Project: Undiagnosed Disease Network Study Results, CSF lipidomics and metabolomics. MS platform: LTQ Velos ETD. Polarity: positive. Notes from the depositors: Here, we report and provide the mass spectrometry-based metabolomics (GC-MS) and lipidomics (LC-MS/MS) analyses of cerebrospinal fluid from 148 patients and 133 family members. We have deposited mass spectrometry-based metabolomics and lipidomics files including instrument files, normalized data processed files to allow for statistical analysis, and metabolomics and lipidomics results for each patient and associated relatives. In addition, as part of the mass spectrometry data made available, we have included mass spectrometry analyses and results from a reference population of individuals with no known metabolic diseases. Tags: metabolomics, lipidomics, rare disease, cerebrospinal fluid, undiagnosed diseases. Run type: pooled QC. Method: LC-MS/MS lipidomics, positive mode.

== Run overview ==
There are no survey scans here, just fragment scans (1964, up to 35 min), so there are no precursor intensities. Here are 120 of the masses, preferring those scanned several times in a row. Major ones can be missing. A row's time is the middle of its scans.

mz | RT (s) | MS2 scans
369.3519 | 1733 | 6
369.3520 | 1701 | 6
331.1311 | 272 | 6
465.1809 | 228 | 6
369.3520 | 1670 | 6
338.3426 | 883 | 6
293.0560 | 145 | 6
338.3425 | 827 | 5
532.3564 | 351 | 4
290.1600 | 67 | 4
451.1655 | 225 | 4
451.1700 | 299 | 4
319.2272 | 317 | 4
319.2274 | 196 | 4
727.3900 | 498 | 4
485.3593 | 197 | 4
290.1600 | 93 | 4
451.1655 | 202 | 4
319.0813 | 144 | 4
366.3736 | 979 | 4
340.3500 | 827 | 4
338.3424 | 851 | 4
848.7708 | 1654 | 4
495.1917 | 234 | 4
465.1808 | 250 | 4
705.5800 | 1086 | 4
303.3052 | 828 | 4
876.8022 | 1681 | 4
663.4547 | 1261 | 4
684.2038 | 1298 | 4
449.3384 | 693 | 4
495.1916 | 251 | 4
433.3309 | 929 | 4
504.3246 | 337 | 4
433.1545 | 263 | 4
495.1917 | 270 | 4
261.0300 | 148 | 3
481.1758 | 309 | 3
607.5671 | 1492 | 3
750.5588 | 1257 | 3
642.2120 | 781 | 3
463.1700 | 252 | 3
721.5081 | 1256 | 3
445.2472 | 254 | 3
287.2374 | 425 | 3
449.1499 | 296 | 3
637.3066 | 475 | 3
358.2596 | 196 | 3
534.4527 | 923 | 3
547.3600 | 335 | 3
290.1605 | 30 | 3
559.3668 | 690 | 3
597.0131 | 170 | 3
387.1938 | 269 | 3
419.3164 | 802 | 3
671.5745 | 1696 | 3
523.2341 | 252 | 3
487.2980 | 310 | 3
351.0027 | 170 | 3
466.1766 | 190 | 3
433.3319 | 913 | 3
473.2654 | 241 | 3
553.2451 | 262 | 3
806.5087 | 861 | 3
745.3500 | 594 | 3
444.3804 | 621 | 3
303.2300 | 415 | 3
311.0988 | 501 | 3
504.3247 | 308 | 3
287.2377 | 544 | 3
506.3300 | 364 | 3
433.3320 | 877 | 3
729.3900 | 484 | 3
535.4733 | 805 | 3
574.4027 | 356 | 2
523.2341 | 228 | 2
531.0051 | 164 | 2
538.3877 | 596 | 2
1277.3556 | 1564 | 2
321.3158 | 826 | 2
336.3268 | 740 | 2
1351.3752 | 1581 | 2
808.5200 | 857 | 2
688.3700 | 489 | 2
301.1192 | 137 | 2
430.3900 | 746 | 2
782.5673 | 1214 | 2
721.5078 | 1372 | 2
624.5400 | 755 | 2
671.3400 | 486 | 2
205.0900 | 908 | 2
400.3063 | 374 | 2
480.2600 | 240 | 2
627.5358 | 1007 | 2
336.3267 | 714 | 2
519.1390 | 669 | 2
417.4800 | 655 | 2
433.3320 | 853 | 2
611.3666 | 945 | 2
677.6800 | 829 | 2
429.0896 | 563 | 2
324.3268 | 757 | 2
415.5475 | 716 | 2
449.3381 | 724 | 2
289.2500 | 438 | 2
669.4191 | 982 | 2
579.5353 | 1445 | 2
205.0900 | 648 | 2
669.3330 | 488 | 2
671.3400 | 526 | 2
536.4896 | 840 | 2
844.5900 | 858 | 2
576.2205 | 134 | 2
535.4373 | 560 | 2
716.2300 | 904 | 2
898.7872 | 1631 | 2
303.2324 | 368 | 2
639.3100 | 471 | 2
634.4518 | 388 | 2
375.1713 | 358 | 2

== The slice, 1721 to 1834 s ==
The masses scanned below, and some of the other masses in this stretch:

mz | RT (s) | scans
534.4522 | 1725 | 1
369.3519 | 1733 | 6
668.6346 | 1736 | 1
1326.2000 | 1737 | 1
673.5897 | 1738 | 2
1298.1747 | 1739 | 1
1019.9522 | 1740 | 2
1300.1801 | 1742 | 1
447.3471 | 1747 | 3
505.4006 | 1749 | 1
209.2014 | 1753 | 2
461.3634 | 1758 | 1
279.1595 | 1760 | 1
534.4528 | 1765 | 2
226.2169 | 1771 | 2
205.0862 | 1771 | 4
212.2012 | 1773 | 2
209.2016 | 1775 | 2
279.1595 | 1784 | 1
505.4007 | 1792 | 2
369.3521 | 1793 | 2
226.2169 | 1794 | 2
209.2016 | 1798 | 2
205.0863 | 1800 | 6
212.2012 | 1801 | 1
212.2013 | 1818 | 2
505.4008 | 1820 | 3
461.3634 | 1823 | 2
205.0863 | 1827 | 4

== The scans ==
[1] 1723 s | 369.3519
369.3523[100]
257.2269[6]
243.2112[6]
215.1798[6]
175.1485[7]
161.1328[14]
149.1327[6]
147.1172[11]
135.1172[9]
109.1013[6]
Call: Ion formula C27H45+; adduct and structure open. Estimated probability 1.00.
Peak formulas, by exact mass: 109.1013 C8H13+ | 135.1172 C10H15+ | 147.1172 C11H15+ | 149.1327 C11H17+ | 161.1328 C12H17+ | 175.1485 C13H19+ | 215.1798 C16H23+ | 243.2112 C18H27+ | 257.2269 C19H29+ | 369.3523 precursor

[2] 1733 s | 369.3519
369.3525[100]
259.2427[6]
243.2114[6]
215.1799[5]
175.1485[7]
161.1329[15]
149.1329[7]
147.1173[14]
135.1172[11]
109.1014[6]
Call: Ion formula C27H45+; adduct and structure open. Estimated probability 1.00.
Peak formulas, by exact mass: 109.1014 C8H13+ | 135.1172 C10H15+ | 147.1173 C11H15+ | 149.1329 C11H17+ | 161.1329 C12H17+ | 175.1485 C13H19+ | 215.1799 C16H23+ | 243.2114 C18H27+ | 259.2427 C19H31+ | 369.3525 precursor

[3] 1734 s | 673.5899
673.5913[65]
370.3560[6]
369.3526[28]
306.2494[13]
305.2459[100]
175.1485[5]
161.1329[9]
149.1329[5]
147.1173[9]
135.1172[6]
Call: Likely formula C45H78O2 ([M+Na]+, ion C45H78NaO2+). Estimated probability 0.97. Likely class: Steroids and steroid derivatives.
Peak formulas, by exact mass: 135.1172 C10H15+ | 147.1173 C11H15+ | 149.1329 C11H17+ | 161.1329 C12H17+ | 175.1485 C13H19+ | 305.2459 C18H34NaO2+ | 369.3526 C27H45+ | 673.5913 precursor

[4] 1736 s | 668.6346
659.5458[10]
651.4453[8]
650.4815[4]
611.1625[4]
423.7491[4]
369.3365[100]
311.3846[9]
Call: Comes out with scan 3, and the two masses fit one molecule, C45H78O2, as [M+Na]+ there and [M+NH4]+ here. So this ion is probably C45H82NO2+.

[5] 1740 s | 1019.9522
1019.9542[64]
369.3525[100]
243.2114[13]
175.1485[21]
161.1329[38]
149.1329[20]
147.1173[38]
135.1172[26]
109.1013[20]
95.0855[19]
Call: By mass alone: 161.1329 C12H17+, 149.1329 C11H17+, 147.1173 C11H15+, 135.1172 C10H15+, 109.1013 C8H13+, 95.0855 C7H11+. Formula: undetermined. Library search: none.

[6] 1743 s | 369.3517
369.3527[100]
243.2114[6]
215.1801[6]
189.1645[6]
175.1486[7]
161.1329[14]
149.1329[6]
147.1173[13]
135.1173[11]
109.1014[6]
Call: Ion formula C27H45+; adduct and structure open. Estimated probability 1.00.
Peak formulas, by exact mass: 109.1014 C8H13+ | 135.1173 C10H15+ | 147.1173 C11H15+ | 149.1329 C11H17+ | 161.1329 C12H17+ | 175.1486 C13H19+ | 189.1645 C14H21+ | 215.1801 C16H23+ | 243.2114 C18H27+ | 369.3527 precursor

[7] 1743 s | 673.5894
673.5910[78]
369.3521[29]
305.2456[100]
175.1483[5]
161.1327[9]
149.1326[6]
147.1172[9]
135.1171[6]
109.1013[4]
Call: Likely formula C45H78O2 ([M+Na]+, ion C45H78NaO2+). Estimated probability 0.97.
Peak formulas, by exact mass: 109.1013 C8H13+ | 135.1171 C10H15+ | 147.1172 C11H15+ | 149.1326 C11H17+ | 161.1327 C12H17+ | 175.1483 C13H19+ | 305.2456 C18H34NaO2+ | 369.3521 C27H45+ | 673.5910 precursor

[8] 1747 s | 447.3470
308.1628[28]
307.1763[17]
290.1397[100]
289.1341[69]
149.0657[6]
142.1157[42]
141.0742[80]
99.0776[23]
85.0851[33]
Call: Ion formula probably C28H47O4+. This scan alone may not settle the call. Some main peaks are unassigned, so the spectrum may be mixed.

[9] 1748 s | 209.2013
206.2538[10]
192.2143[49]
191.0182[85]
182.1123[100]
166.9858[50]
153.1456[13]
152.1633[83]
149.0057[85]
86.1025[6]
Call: Ion formula C13H25N2+; adduct and structure open. This scan alone may not settle the call.

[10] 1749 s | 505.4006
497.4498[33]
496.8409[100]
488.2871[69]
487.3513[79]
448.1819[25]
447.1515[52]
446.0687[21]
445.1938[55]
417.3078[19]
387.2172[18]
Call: Ion formula probably C30H53N2O4+. This scan alone may not settle the call.

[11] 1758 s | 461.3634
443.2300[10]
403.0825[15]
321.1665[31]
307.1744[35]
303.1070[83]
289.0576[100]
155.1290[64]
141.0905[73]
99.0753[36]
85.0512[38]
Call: Ion formula probably C29H49O4+. Another ion of the same compound would help confirm this. Some main peaks are unassigned, so the spectrum may be mixed.

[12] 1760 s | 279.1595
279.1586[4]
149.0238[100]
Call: Likely formula C16H22O4 ([M+H]+, ion C16H23O4+). Estimated probability 0.78.
Ranked candidates for C16H22O4 [M+H]+: 30% Dibutyl phthalate, CCCCOC(=O)c1ccccc1C(=O)OCCCC | 7% Diisobutyl phthalate, CC(C)COC(=O)c1ccccc1C(=O)OCC(C)C | 6% Octyl hydrogen phthalate, CCCCCCCCOC(=O)c1ccccc1C(=O)O | 57% not listed
Peak formulas, by exact mass: 149.0238 C8H5O3+ | 279.1586 precursor

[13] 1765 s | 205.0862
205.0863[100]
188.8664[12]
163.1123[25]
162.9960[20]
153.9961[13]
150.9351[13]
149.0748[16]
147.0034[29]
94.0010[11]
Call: Ion formula probably C12H13O3+. This scan alone may not settle the call.

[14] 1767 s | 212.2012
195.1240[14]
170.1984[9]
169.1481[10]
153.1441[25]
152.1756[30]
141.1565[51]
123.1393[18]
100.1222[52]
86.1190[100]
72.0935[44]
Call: Ion formula probably C13H26NO+. Some main peaks are unassigned, so the spectrum may be mixed.

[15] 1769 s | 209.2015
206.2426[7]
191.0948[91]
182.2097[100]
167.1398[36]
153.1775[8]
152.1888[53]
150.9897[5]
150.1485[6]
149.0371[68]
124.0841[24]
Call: Ion formula probably C13H25N2+. This scan alone may not settle the call.

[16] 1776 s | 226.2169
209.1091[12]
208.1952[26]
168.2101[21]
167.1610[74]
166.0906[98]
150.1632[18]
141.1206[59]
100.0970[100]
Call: Ion formula probably C14H28NO+. This scan alone may not settle the call. Some main peaks are unassigned, so the spectrum may be mixed.

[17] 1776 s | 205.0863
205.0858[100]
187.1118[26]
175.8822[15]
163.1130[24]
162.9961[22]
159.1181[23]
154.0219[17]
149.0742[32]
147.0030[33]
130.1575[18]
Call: Ion formula probably C12H13O3+. This scan alone may not settle the call.

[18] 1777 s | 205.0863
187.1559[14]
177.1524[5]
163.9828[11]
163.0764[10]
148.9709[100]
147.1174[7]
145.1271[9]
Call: Ion formula C12H13O3+; adduct and structure open. This scan alone may not settle the call. Some main peaks are unassigned, so the spectrum may be mixed.

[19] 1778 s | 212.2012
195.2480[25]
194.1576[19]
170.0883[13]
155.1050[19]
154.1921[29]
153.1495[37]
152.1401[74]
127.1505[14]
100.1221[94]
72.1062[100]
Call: Ion formula probably C13H26NO+.

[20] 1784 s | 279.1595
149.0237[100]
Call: Likely formula C16H22O4 ([M+H]+, ion C16H23O4+). Estimated probability 0.94.
Ranked candidates for C16H22O4 [M+H]+: 35% Dibutyl phthalate, CCCCOC(=O)c1ccccc1C(=O)OCCCC | 7% Octyl hydrogen phthalate, CCCCCCCCOC(=O)c1ccccc1C(=O)O | 6% Diisobutyl phthalate, CC(C)COC(=O)c1ccccc1C(=O)OCC(C)C | 52% not listed
Peak formulas, by exact mass: 149.0237 C8H5O3+

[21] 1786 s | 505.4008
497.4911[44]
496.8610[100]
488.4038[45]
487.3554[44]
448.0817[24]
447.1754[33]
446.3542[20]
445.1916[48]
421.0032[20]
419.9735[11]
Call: Ion formula probably C30H53N2O4+. This scan alone may not settle the call.

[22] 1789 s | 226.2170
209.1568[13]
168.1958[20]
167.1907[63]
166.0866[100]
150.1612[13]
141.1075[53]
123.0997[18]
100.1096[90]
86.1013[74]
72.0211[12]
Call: Ion formula probably C14H28NO+. This scan alone may not settle the call. Some main peaks are unassigned, so the spectrum may be mixed.

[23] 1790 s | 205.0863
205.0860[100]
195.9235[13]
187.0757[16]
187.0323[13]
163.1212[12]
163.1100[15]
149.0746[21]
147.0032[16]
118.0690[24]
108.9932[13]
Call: Ion formula probably C12H13O3+.

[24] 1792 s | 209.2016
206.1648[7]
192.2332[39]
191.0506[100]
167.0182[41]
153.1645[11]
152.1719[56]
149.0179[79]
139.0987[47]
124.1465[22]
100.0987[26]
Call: Ion formula C13H25N2+; adduct and structure open. This scan alone may not settle the call.

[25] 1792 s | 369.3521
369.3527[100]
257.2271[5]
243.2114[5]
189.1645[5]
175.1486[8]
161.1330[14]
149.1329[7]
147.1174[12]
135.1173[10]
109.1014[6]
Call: Ion formula C27H45+; adduct and structure open. Estimated probability 1.00. Likely class: Steroids and steroid derivatives.
Peak formulas, by exact mass: 109.1014 C8H13+ | 135.1173 C10H15+ | 147.1174 C11H15+ | 149.1329 C11H17+ | 161.1330 C12H17+ | 175.1486 C13H19+ | 189.1645 C14H21+ | 243.2114 C18H27+ | 257.2271 C19H29+ | 369.3527 precursor

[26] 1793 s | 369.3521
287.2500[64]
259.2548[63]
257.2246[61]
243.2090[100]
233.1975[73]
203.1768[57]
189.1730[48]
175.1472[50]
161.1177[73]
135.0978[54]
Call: Ion formula C27H45+; adduct and structure open. This scan alone may not settle the call. Some main peaks are unassigned, so the spectrum may be mixed.

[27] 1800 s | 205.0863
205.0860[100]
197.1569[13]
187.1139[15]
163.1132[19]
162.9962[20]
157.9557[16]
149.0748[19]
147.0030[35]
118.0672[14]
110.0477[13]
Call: Ion formula probably C12H13O3+. This scan alone may not settle the call.

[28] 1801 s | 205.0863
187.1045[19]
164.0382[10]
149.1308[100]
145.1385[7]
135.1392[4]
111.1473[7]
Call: Ion formula probably C12H13O3+. This scan alone may not settle the call. Some main peaks are unassigned, so the spectrum may be mixed.

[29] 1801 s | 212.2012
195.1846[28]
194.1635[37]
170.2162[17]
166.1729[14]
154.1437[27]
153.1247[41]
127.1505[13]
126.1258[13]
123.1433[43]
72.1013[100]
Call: Ion formula probably C13H26NO+. This scan alone may not settle the call.

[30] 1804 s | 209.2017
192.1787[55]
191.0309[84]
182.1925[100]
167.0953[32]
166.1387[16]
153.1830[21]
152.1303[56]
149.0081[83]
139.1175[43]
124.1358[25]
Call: Ion formula C13H25N2+; adduct and structure open. This scan alone may not settle the call.

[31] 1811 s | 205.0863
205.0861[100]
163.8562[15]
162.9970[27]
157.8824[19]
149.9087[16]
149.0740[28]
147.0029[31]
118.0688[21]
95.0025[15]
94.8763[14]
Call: Ion formula probably C12H13O3+. This scan alone may not settle the call.

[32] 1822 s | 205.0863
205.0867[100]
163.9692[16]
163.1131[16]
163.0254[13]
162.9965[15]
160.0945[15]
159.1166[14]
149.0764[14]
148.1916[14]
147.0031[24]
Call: Ion formula probably C12H13O3+. This scan alone may not settle the call.

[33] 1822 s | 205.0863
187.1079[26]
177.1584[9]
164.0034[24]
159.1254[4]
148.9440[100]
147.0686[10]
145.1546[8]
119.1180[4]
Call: Ion formula probably C12H13O3+. This scan alone may not settle the call. Some main peaks are unassigned, so the spectrum may be mixed.

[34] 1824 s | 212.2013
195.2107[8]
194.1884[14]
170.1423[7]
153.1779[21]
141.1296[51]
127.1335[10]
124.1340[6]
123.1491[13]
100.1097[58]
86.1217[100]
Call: Ion formula probably C13H26NO+. This scan alone may not settle the call. Some main peaks are unassigned, so the spectrum may be mixed.

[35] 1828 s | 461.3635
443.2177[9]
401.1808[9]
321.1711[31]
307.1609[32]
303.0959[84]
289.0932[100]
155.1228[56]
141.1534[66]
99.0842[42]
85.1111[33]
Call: Ion formula probably C29H49O4+. Another ion of the same compound would help confirm this. Some main peaks are unassigned, so the spectrum may be mixed.

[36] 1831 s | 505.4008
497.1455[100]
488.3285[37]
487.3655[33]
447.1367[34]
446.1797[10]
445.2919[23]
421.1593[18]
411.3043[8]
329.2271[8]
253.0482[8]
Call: Ion formula probably C30H53N2O4+. This scan alone may not settle the call.

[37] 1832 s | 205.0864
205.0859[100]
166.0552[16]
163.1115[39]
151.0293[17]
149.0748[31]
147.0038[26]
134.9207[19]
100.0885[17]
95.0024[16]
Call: Ion formula probably C12H13O3+. This scan alone may not settle the call.

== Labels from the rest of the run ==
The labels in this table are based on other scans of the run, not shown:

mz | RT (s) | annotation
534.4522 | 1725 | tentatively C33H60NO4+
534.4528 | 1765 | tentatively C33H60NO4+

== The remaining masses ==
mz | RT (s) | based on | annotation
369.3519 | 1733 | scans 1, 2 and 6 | C27H45+
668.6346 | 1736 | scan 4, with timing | probably [M+NH4]+ of the molecule that gives 673.5897 (C45H78O2)
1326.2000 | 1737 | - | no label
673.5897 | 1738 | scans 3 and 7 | probably C45H78O2 [M+Na]+
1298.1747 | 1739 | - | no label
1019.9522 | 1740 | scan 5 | no label
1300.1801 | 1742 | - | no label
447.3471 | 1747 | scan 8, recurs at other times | tentatively C28H47O4+ (the spectrum may be mixed) (perhaps background, or a peak's tail)
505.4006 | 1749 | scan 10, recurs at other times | tentatively C30H53N2O4+ (perhaps background, or a peak's tail)
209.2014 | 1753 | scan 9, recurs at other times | probably C13H25N2+ (perhaps background, or a peak's tail)
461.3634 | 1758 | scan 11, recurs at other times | tentatively C29H49O4+ (the spectrum may be mixed) (perhaps background, or a peak's tail)
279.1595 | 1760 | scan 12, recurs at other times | probably C16H22O4 [M+H]+ (perhaps background, or a peak's tail)
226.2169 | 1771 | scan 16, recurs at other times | tentatively C14H28NO+ (the spectrum may be mixed) (perhaps background, or a peak's tail)
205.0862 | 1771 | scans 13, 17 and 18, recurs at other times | tentatively C12H13O3+ (perhaps background, or a peak's tail)
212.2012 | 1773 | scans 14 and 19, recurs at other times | tentatively C13H26NO+ (the spectrum may be mixed) (perhaps background, or a peak's tail)
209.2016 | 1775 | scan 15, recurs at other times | tentatively C13H25N2+ (perhaps background, or a peak's tail)
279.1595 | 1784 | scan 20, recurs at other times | probably C16H22O4 [M+H]+ (perhaps background, or a peak's tail)
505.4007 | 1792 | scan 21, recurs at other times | tentatively C30H53N2O4+ (perhaps background, or a peak's tail)
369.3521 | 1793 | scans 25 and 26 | C27H45+
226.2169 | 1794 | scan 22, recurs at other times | tentatively C14H28NO+ (the spectrum may be mixed) (perhaps background, or a peak's tail)
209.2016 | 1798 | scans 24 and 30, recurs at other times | probably C13H25N2+ (perhaps background, or a peak's tail)
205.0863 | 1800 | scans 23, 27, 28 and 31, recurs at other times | tentatively C12H13O3+ (perhaps background, or a peak's tail)
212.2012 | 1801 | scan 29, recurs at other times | tentatively C13H26NO+ (perhaps background, or a peak's tail)
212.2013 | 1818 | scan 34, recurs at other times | tentatively C13H26NO+ (the spectrum may be mixed) (perhaps background, or a peak's tail)
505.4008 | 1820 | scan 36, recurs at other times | tentatively C30H53N2O4+ (perhaps background, or a peak's tail)
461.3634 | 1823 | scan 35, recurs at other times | tentatively C29H49O4+ (the spectrum may be mixed) (perhaps background, or a peak's tail)
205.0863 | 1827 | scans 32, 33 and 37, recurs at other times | tentatively C12H13O3+ (perhaps background, or a peak's tail)

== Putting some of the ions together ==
- At 1738 s, 2 masses probably come from one molecule, C45H78O2: 673.5897 [M+Na]+ and 668.6346 [M+NH4]+.